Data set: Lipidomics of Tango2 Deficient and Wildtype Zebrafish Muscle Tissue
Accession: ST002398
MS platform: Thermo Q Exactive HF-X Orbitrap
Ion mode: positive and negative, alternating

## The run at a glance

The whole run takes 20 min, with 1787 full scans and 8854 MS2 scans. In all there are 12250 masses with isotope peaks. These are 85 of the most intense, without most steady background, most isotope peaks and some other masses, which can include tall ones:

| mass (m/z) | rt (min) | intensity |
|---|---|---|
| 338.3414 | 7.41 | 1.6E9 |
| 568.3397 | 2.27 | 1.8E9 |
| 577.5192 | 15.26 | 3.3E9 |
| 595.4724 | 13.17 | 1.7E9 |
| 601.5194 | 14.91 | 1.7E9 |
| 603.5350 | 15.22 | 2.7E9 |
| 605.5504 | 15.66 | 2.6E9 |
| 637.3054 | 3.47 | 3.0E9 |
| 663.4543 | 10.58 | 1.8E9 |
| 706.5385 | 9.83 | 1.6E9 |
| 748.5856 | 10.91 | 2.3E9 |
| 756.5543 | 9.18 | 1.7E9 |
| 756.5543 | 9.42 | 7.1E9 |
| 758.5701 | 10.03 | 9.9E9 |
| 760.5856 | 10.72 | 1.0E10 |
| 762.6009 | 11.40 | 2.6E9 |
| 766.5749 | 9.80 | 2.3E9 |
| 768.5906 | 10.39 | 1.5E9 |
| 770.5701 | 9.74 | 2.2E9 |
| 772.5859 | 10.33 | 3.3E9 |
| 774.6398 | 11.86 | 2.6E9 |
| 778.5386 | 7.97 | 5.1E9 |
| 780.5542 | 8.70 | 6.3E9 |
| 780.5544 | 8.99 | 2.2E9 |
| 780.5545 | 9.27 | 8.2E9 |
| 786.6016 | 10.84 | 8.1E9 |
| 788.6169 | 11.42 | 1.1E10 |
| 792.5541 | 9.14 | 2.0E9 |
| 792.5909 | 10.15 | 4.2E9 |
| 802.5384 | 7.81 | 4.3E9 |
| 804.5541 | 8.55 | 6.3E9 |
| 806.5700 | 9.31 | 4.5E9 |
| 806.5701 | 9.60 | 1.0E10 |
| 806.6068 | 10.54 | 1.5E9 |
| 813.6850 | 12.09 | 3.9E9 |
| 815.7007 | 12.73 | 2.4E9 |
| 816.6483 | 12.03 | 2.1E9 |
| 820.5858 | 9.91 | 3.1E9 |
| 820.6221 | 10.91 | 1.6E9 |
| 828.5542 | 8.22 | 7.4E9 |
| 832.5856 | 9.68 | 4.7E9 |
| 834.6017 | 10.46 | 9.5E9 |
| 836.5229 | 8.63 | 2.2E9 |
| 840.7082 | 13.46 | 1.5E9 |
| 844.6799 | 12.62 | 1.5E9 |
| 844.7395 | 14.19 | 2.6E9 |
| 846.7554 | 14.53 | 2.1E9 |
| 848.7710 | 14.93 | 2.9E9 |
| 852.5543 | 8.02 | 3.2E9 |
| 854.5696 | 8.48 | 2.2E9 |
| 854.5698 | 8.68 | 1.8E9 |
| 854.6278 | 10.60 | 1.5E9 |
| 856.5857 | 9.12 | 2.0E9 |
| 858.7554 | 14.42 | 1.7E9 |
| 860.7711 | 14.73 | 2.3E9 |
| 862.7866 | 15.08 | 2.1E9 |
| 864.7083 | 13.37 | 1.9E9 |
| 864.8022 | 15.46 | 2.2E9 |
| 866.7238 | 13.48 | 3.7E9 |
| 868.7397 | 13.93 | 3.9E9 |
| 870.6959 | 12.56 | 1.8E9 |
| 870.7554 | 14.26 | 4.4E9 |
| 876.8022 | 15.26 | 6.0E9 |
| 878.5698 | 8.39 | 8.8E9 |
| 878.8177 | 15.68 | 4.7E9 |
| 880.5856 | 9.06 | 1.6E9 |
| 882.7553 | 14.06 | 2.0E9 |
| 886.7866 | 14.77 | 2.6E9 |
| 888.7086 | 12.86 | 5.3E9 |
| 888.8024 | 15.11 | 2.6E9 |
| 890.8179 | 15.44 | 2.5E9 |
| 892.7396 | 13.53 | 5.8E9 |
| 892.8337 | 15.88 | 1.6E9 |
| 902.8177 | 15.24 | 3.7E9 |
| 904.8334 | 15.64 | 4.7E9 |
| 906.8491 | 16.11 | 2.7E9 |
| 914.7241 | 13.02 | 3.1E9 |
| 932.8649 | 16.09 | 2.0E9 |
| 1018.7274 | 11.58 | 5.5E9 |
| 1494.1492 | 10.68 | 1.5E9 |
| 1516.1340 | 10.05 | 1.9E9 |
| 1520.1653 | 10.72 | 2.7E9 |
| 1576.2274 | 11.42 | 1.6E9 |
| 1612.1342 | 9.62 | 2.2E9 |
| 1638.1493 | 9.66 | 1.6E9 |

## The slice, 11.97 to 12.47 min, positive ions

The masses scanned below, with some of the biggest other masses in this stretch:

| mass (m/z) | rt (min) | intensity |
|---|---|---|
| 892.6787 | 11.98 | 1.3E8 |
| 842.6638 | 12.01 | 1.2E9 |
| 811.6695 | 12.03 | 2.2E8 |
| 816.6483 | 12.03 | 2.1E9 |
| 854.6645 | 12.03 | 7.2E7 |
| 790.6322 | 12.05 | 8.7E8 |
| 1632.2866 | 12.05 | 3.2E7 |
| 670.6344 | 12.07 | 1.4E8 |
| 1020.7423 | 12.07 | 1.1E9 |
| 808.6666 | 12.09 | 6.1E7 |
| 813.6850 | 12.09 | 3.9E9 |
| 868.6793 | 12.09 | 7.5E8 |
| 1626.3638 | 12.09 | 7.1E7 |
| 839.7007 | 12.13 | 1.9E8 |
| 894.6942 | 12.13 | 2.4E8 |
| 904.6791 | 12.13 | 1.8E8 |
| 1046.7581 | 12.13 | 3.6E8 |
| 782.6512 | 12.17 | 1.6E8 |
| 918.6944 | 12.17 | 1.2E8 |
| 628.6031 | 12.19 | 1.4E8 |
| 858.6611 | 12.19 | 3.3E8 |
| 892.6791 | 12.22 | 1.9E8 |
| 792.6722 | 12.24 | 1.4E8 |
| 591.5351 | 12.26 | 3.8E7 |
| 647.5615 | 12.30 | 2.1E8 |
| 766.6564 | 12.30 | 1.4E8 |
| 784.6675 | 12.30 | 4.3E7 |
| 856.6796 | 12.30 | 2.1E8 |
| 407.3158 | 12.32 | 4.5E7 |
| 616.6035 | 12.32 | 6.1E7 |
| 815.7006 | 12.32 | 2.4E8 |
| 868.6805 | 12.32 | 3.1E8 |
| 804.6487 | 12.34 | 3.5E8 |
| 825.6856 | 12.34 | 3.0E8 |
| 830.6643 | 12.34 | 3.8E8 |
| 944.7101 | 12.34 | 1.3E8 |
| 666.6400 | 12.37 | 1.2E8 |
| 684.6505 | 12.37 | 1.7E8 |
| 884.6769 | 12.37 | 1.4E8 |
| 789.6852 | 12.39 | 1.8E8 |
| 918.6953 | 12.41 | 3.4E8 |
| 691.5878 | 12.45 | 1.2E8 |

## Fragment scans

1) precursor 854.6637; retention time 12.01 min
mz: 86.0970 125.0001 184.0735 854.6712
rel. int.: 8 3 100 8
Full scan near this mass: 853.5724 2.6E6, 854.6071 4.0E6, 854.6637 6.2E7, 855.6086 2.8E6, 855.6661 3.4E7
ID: Ion formula probably C49H93NO8P+.
Peak assignments:
- 854.6712 = C49H93NO8P+ (precursor)
- 184.0735 = C5H15NO4P+
- 86.0970 = C5H12N+

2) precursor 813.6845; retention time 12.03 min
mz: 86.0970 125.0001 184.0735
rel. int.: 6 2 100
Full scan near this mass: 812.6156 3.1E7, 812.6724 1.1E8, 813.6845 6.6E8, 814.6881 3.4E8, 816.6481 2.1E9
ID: sphingomyelin; SM 42:2;O2; C47H93N2O6P; [M+H]+.
Peak assignments:
- 184.0735 = C5H15NO4P+
- 86.0970 = C5H12N+

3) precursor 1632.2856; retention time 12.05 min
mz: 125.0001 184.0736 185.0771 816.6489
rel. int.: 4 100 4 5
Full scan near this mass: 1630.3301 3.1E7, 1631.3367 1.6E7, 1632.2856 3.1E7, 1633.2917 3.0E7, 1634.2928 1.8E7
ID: Likely the lipid PC 38:1 (C46H90NO8P, [2M+H]+). This ion alone may not settle the call.
Peak assignments:
- 184.0736 = C5H15NO4P+

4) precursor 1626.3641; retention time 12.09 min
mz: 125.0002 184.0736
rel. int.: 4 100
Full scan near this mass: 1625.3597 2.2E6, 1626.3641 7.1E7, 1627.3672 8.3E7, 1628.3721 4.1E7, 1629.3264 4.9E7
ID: Appears at about the same time as scan 2, and the two masses fit one molecule, C47H93N2O6P, as [M+H]+ there and [2M+H]+ here. Likely the lipid SM 42:2;O2 (C47H93N2O6P, [2M+H]+). This ion alone may not settle the call.
Peak assignments:
- 184.0736 = C5H15NO4P+
- 125.0002 = C2H6O4P+

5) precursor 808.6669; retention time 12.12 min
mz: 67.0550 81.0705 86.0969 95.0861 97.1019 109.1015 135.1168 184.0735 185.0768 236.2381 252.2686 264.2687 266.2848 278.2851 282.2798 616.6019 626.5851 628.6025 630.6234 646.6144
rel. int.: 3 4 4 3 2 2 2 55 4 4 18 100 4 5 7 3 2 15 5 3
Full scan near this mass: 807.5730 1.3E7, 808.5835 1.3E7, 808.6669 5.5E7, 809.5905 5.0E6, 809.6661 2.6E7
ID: [M+H]+ of HexCer 18:1;O2/24:2, C48H89NO8 (rule-based lipid annotation).
Peak assignments:
- 630.6234 = C42H80NO2+
- 282.2798 = C18H36NO+
- 278.2851 = C19H36N+

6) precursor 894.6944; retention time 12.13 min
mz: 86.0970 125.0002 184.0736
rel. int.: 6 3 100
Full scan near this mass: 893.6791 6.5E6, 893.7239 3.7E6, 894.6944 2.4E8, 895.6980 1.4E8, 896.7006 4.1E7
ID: C52H97NO8P+; most likely C52H96NO8P as [M+H]+. No structure assigned.
Peak assignments:
- 184.0736 = C5H15NO4P+
- 86.0970 = C5H12N+

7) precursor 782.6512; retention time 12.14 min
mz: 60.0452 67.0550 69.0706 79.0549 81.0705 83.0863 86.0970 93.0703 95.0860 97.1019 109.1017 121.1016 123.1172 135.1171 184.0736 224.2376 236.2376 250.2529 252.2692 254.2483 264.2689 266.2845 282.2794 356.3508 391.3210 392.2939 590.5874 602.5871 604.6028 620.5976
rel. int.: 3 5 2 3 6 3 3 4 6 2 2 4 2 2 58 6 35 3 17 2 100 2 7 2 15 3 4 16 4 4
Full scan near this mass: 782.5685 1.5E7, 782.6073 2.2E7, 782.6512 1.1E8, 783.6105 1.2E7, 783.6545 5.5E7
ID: HexCer 40:2;O2, C46H87NO8, [M+H]+; hexosylceramide by its class-specific fragments. Only the total of carbons and double bonds is known.
Peak assignments:
- 391.3210 = C25H43O3+
- 282.2794 = C18H36NO+
- 264.2689 = C18H34N+
- 252.2692 = C17H34N+
- 236.2376 = C16H30N+
- 224.2376 = C15H30N+
- 95.0860 = C7H11+
- 81.0705 = C6H9+
- 67.0550 = C5H7+

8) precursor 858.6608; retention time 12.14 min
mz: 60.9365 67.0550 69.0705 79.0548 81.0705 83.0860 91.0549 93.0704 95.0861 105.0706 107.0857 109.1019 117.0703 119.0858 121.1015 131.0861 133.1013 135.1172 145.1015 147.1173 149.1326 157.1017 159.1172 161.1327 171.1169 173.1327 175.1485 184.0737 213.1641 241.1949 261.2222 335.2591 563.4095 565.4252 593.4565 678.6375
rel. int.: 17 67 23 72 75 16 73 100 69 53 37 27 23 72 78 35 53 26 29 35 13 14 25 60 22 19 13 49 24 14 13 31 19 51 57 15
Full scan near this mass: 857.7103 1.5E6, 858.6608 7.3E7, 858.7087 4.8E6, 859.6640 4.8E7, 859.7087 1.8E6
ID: Level 3: TG 52:11 | C55H84O6 | [M+NH4]+.
Peak assignments:
- 335.2591 = C21H35O3+
- 261.2222 = C18H29O+
- 213.1641 = C16H21+
- 175.1485 = C13H19+
- 173.1327 = C13H17+
- 171.1169 = C13H15+
- 161.1327 = C12H17+
- 159.1172 = C12H15+
- 157.1017 = C12H13+
- 149.1326 = C11H17+
- 147.1173 = C11H15+
- 145.1015 = C11H13+
- 135.1172 = C10H15+
- 133.1013 = C10H13+
- 131.0861 = C10H11+
- 121.1015 = C9H13+
- 119.0858 = C9H11+
- 117.0703 = C9H9+
- 109.1019 = C8H13+
- 107.0857 = C8H11+
- 105.0706 = C8H9+
- 95.0861 = C7H11+
- 93.0704 = C7H9+
- 91.0549 = C7H7+
- 83.0860 = C6H11+
- 81.0705 = C6H9+
- 79.0548 = C6H7+
- 69.0705 = C5H9+
- 67.0550 = C5H7+

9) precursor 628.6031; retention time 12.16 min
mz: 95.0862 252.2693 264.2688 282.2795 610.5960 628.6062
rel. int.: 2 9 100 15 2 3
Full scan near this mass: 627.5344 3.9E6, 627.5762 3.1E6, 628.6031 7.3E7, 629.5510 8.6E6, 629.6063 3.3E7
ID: Level 3: Cer 18:1;O2/24:2 | C42H79NO3 | [M+H-H2O]+.
Peak assignments:
- 628.6062 = C42H78NO2+ (precursor)
- 282.2795 = C18H36NO+
- 264.2688 = C18H34N+
- 252.2693 = C17H34N+

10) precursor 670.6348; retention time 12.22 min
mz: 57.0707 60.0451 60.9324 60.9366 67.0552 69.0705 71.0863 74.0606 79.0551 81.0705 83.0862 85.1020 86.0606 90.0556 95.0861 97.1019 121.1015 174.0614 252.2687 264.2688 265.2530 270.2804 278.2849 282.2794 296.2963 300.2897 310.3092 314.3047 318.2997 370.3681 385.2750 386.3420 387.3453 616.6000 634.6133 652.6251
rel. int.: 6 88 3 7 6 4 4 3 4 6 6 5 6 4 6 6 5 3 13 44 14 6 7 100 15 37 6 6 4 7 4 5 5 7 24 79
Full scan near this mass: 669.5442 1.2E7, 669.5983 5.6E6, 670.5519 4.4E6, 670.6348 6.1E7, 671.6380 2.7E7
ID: C41H84NO5+; most likely C41H83NO5 as [M+H]+. No structure assigned. Class: Sphingolipids.
Peak assignments:
- 652.6251 = C41H82NO4+ (H2O lost)
- 296.2963 = C19H38NO+
- 282.2794 = C18H36NO+
- 278.2849 = C19H36N+
- 270.2804 = C17H36NO+
- 265.2530 = C18H33O+
- 264.2688 = C18H34N+
- 121.1015 = C9H13+
- 97.1019 = C7H13+
- 95.0861 = C7H11+
- 90.0556 = C3H8NO2+
- 86.0606 = C4H8NO+
- 85.1020 = C6H13+
- 83.0862 = C6H11+
- 81.0705 = C6H9+
- 79.0551 = C6H7+
- 71.0863 = C5H11+
- 67.0552 = C5H7+
- 60.0451 = C2H6NO+
- 57.0707 = C4H9+

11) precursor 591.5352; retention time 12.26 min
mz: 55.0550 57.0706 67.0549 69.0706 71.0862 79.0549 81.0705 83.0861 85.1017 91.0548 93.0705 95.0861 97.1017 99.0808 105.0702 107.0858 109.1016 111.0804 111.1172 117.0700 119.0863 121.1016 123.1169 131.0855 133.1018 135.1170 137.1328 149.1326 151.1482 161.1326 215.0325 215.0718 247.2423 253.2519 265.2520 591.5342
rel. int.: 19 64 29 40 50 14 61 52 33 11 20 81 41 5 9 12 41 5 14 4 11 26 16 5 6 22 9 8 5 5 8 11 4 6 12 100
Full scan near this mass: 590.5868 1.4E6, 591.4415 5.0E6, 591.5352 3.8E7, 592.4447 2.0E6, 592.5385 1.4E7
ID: C38H71O4+; most likely C38H72O5 as [M+H-H2O]+. No structure assigned.
Peak assignments:
- 591.5342 = C38H71O4+ (precursor)
- 247.2423 = C18H31+
- 161.1326 = C12H17+
- 151.1482 = C11H19+
- 149.1326 = C11H17+
- 137.1328 = C10H17+
- 135.1170 = C10H15+
- 133.1018 = C10H13+
- 131.0855 = C10H11+
- 123.1169 = C9H15+
- 121.1016 = C9H13+
- 119.0863 = C9H11+
- 117.0700 = C9H9+
- 111.1172 = C8H15+
- 111.0804 = C7H11O+
- 109.1016 = C8H13+
- 107.0858 = C8H11+
- 105.0702 = C8H9+
- 99.0808 = C6H11O+
- 97.1017 = C7H13+
- 95.0861 = C7H11+
- 93.0705 = C7H9+
- 91.0548 = C7H7+
- 85.1017 = C6H13+
- 83.0861 = C6H11+
- 81.0705 = C6H9+
- 79.0549 = C6H7+
- 71.0862 = C5H11+
- 69.0706 = C5H9+
- 67.0549 = C5H7+
- 57.0706 = C4H9+
- 55.0550 = C4H7+

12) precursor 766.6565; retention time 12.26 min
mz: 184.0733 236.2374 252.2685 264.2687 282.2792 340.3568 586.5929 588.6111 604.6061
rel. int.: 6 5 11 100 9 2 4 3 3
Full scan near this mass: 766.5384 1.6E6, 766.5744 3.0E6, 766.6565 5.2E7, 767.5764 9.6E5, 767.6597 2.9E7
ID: Ion formula C46H88NO7+; adduct and structure open.

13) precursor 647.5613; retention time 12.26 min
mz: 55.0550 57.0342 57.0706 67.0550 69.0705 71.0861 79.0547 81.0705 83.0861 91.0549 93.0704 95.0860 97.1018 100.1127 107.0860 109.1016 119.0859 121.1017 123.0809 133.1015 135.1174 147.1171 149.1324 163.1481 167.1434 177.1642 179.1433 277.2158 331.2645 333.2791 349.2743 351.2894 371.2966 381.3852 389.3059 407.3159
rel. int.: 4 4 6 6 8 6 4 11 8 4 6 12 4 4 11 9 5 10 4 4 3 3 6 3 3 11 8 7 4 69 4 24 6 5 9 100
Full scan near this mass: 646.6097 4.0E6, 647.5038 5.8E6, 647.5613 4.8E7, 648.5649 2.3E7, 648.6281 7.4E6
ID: Level 4: C41H74O5 | [M+H]+.
Peak assignments:
- 407.3159 = C25H43O4+
- 389.3059 = C25H41O3+
- 333.2791 = C22H37O2+
- 179.1433 = C12H19O+
- 177.1642 = C13H21+
- 149.1324 = C11H17+
- 133.1015 = C10H13+
- 121.1017 = C9H13+
- 119.0859 = C9H11+
- 109.1016 = C8H13+
- 107.0860 = C8H11+
- 95.0860 = C7H11+
- 93.0704 = C7H9+
- 83.0861 = C6H11+
- 81.0705 = C6H9+
- 71.0861 = C5H11+
- 69.0705 = C5H9+
- 67.0550 = C5H7+
- 57.0706 = C4H9+
- 57.0342 = C3H5O+
- 55.0550 = C4H7+

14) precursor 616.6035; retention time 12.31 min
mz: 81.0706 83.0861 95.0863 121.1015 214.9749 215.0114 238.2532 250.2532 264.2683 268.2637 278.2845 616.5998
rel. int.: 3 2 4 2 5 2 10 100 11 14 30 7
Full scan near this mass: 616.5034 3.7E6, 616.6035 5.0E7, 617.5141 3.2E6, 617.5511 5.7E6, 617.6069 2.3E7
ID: Ion formula C41H78NO2+; adduct and structure open.
Peak assignments:
- 616.5998 = C41H78NO2+ (precursor)
- 278.2845 = C19H36N+
- 268.2637 = C17H34NO+
- 250.2532 = C17H32N+
- 238.2532 = C16H32N+

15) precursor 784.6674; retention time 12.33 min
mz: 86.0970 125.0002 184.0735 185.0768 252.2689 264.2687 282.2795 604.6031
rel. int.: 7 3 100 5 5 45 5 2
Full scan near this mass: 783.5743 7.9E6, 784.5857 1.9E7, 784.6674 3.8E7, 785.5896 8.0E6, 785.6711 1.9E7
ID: Level 3: HexCer 18:1;O2/22:0 | C46H89NO8 | [M+H]+.
Peak assignments:
- 282.2795 = C18H36NO+
- 252.2689 = C17H34N+

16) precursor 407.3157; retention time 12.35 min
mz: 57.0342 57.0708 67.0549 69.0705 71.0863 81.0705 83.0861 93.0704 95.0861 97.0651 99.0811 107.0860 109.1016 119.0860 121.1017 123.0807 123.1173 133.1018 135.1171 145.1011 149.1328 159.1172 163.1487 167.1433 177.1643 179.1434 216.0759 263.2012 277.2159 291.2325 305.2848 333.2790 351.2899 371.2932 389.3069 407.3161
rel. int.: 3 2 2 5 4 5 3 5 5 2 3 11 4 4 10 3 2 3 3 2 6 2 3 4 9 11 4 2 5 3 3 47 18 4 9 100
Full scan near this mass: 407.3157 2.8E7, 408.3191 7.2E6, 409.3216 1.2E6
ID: Appears at about the same time as scan 13, which has this ion among its fragments, so it may be a piece broken off in the ion source. Without that clue: Ion formula C25H43O4+; adduct and structure open. May be an in-source fragment.
Peak assignments:
- 407.3161 = C25H43O4+ (precursor)
- 389.3069 = C25H41O3+ (H2O lost)
- 351.2899 = C22H39O3+ (C3H4O lost)
- 305.2848 = C21H37O+
- 291.2325 = C19H31O2+
- 263.2012 = C17H27O2+
- 179.1434 = C12H19O+
- 177.1643 = C13H21+
- 167.1433 = C11H19O+
- 163.1487 = C12H19+
- 159.1172 = C12H15+
- 149.1328 = C11H17+
- 145.1011 = C11H13+
- 135.1171 = C10H15+
- 133.1018 = C10H13+
- 123.1173 = C9H15+
- 123.0807 = C8H11O+
- 121.1017 = C9H13+
- 119.0860 = C9H11+
- 109.1016 = C8H13+
- 107.0860 = C8H11+
- 99.0811 = C6H11O+
- 97.0651 = C6H9O+
- 95.0861 = C7H11+
- 93.0704 = C7H9+
- 83.0861 = C6H11+
- 81.0705 = C6H9+
- 71.0863 = C5H11+
- 69.0705 = C5H9+
- 57.0708 = C4H9+
- 57.0342 = C3H5O+

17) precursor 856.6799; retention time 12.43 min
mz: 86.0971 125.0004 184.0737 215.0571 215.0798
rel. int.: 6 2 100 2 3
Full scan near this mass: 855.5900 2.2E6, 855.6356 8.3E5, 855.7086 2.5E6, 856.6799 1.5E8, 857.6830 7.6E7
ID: Ion formula C49H95NO8P+; adduct and structure open.
Peak assignments:
- 184.0737 = C5H15NO4P+
- 86.0971 = C5H12N+

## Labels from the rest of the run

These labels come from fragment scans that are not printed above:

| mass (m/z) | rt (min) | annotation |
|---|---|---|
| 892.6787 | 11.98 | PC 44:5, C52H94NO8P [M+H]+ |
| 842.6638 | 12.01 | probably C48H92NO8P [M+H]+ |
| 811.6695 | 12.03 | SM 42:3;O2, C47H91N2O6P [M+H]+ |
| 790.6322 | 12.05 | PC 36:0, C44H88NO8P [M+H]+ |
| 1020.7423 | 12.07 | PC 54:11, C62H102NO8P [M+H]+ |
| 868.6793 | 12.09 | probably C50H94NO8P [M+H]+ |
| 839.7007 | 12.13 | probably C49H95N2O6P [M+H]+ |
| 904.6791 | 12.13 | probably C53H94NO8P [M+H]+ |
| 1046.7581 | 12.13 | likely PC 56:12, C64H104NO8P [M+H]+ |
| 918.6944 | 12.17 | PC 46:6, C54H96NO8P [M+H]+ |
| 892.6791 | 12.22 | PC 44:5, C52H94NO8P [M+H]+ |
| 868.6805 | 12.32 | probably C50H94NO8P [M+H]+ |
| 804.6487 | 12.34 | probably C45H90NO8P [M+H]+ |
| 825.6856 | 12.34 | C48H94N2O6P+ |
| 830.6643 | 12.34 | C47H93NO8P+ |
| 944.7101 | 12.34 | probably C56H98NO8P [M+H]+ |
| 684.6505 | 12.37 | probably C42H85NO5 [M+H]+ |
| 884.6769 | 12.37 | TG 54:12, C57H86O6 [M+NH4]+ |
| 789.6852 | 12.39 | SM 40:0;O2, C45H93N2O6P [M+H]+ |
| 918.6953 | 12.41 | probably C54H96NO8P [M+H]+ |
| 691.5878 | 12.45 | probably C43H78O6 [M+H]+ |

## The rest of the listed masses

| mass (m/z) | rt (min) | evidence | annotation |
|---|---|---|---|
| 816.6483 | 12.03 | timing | probably [M+H]+ of the molecule that gives 1632.2866 (likely PC 38:1) |
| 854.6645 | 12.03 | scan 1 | tentatively C49H93NO8P+ |
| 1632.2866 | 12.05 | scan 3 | likely PC 38:1, C46H90NO8P [2M+H]+ |
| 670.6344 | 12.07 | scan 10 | probably C41H83NO5 [M+H]+ |
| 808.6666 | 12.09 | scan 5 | HexCer 18:1;O2/24:2, C48H89NO8 [M+H]+ |
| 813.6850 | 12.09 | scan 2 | SM 42:2;O2, C47H93N2O6P [M+H]+ |
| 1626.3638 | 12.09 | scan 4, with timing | probably [2M+H]+ of the molecule that gives 813.6850 (SM 42:2;O2) |
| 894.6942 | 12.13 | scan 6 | probably C52H96NO8P [M+H]+ |
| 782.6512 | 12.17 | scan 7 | HexCer 40:2;O2, C46H87NO8 [M+H]+ |
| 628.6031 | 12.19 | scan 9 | Cer 18:1;O2/24:2, C42H79NO3 [M+H-H2O]+ |
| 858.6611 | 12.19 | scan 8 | TG 52:11, C55H84O6 [M+NH4]+ |
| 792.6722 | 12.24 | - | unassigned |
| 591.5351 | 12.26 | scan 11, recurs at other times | probably C38H72O5 [M+H-H2O]+ (perhaps background, or a peak's tail) |
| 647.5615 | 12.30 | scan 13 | probably C41H74O5 [M+H]+ |
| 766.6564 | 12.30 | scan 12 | probably C46H88NO7+ |
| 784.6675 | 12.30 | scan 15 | HexCer 18:1;O2/22:0, C46H89NO8 [M+H]+ |
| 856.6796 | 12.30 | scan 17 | C49H95NO8P+ |
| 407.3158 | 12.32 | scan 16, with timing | C25H43O4+, probably an in-source fragment of the molecule that gives 647.5615 (C41H74O5) |
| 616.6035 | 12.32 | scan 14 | C41H78NO2+ |
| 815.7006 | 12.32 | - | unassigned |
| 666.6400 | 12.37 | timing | probably [M+H-H2O]+ of the molecule that gives 684.6505 (C42H85NO5) |

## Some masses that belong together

- At 12.05 min, 2 masses probably come from one molecule, likely PC 38:1 (C46H90NO8P): 1632.2866 [2M+H]+ and 816.6483 [M+H]+.
- At 12.09 min, 2 masses probably come from one molecule, SM 42:2;O2 (C47H93N2O6P): 813.6850 [M+H]+ and 1626.3638 [2M+H]+.
- At 12.30 min, 2 masses probably come from one molecule, C41H74O5: 647.5615 [M+H]+ and 407.3158 fragment.
- At 12.37 min, 2 masses probably come from one molecule, C42H85NO5: 684.6505 [M+H]+ and 666.6400 [M+H-H2O]+.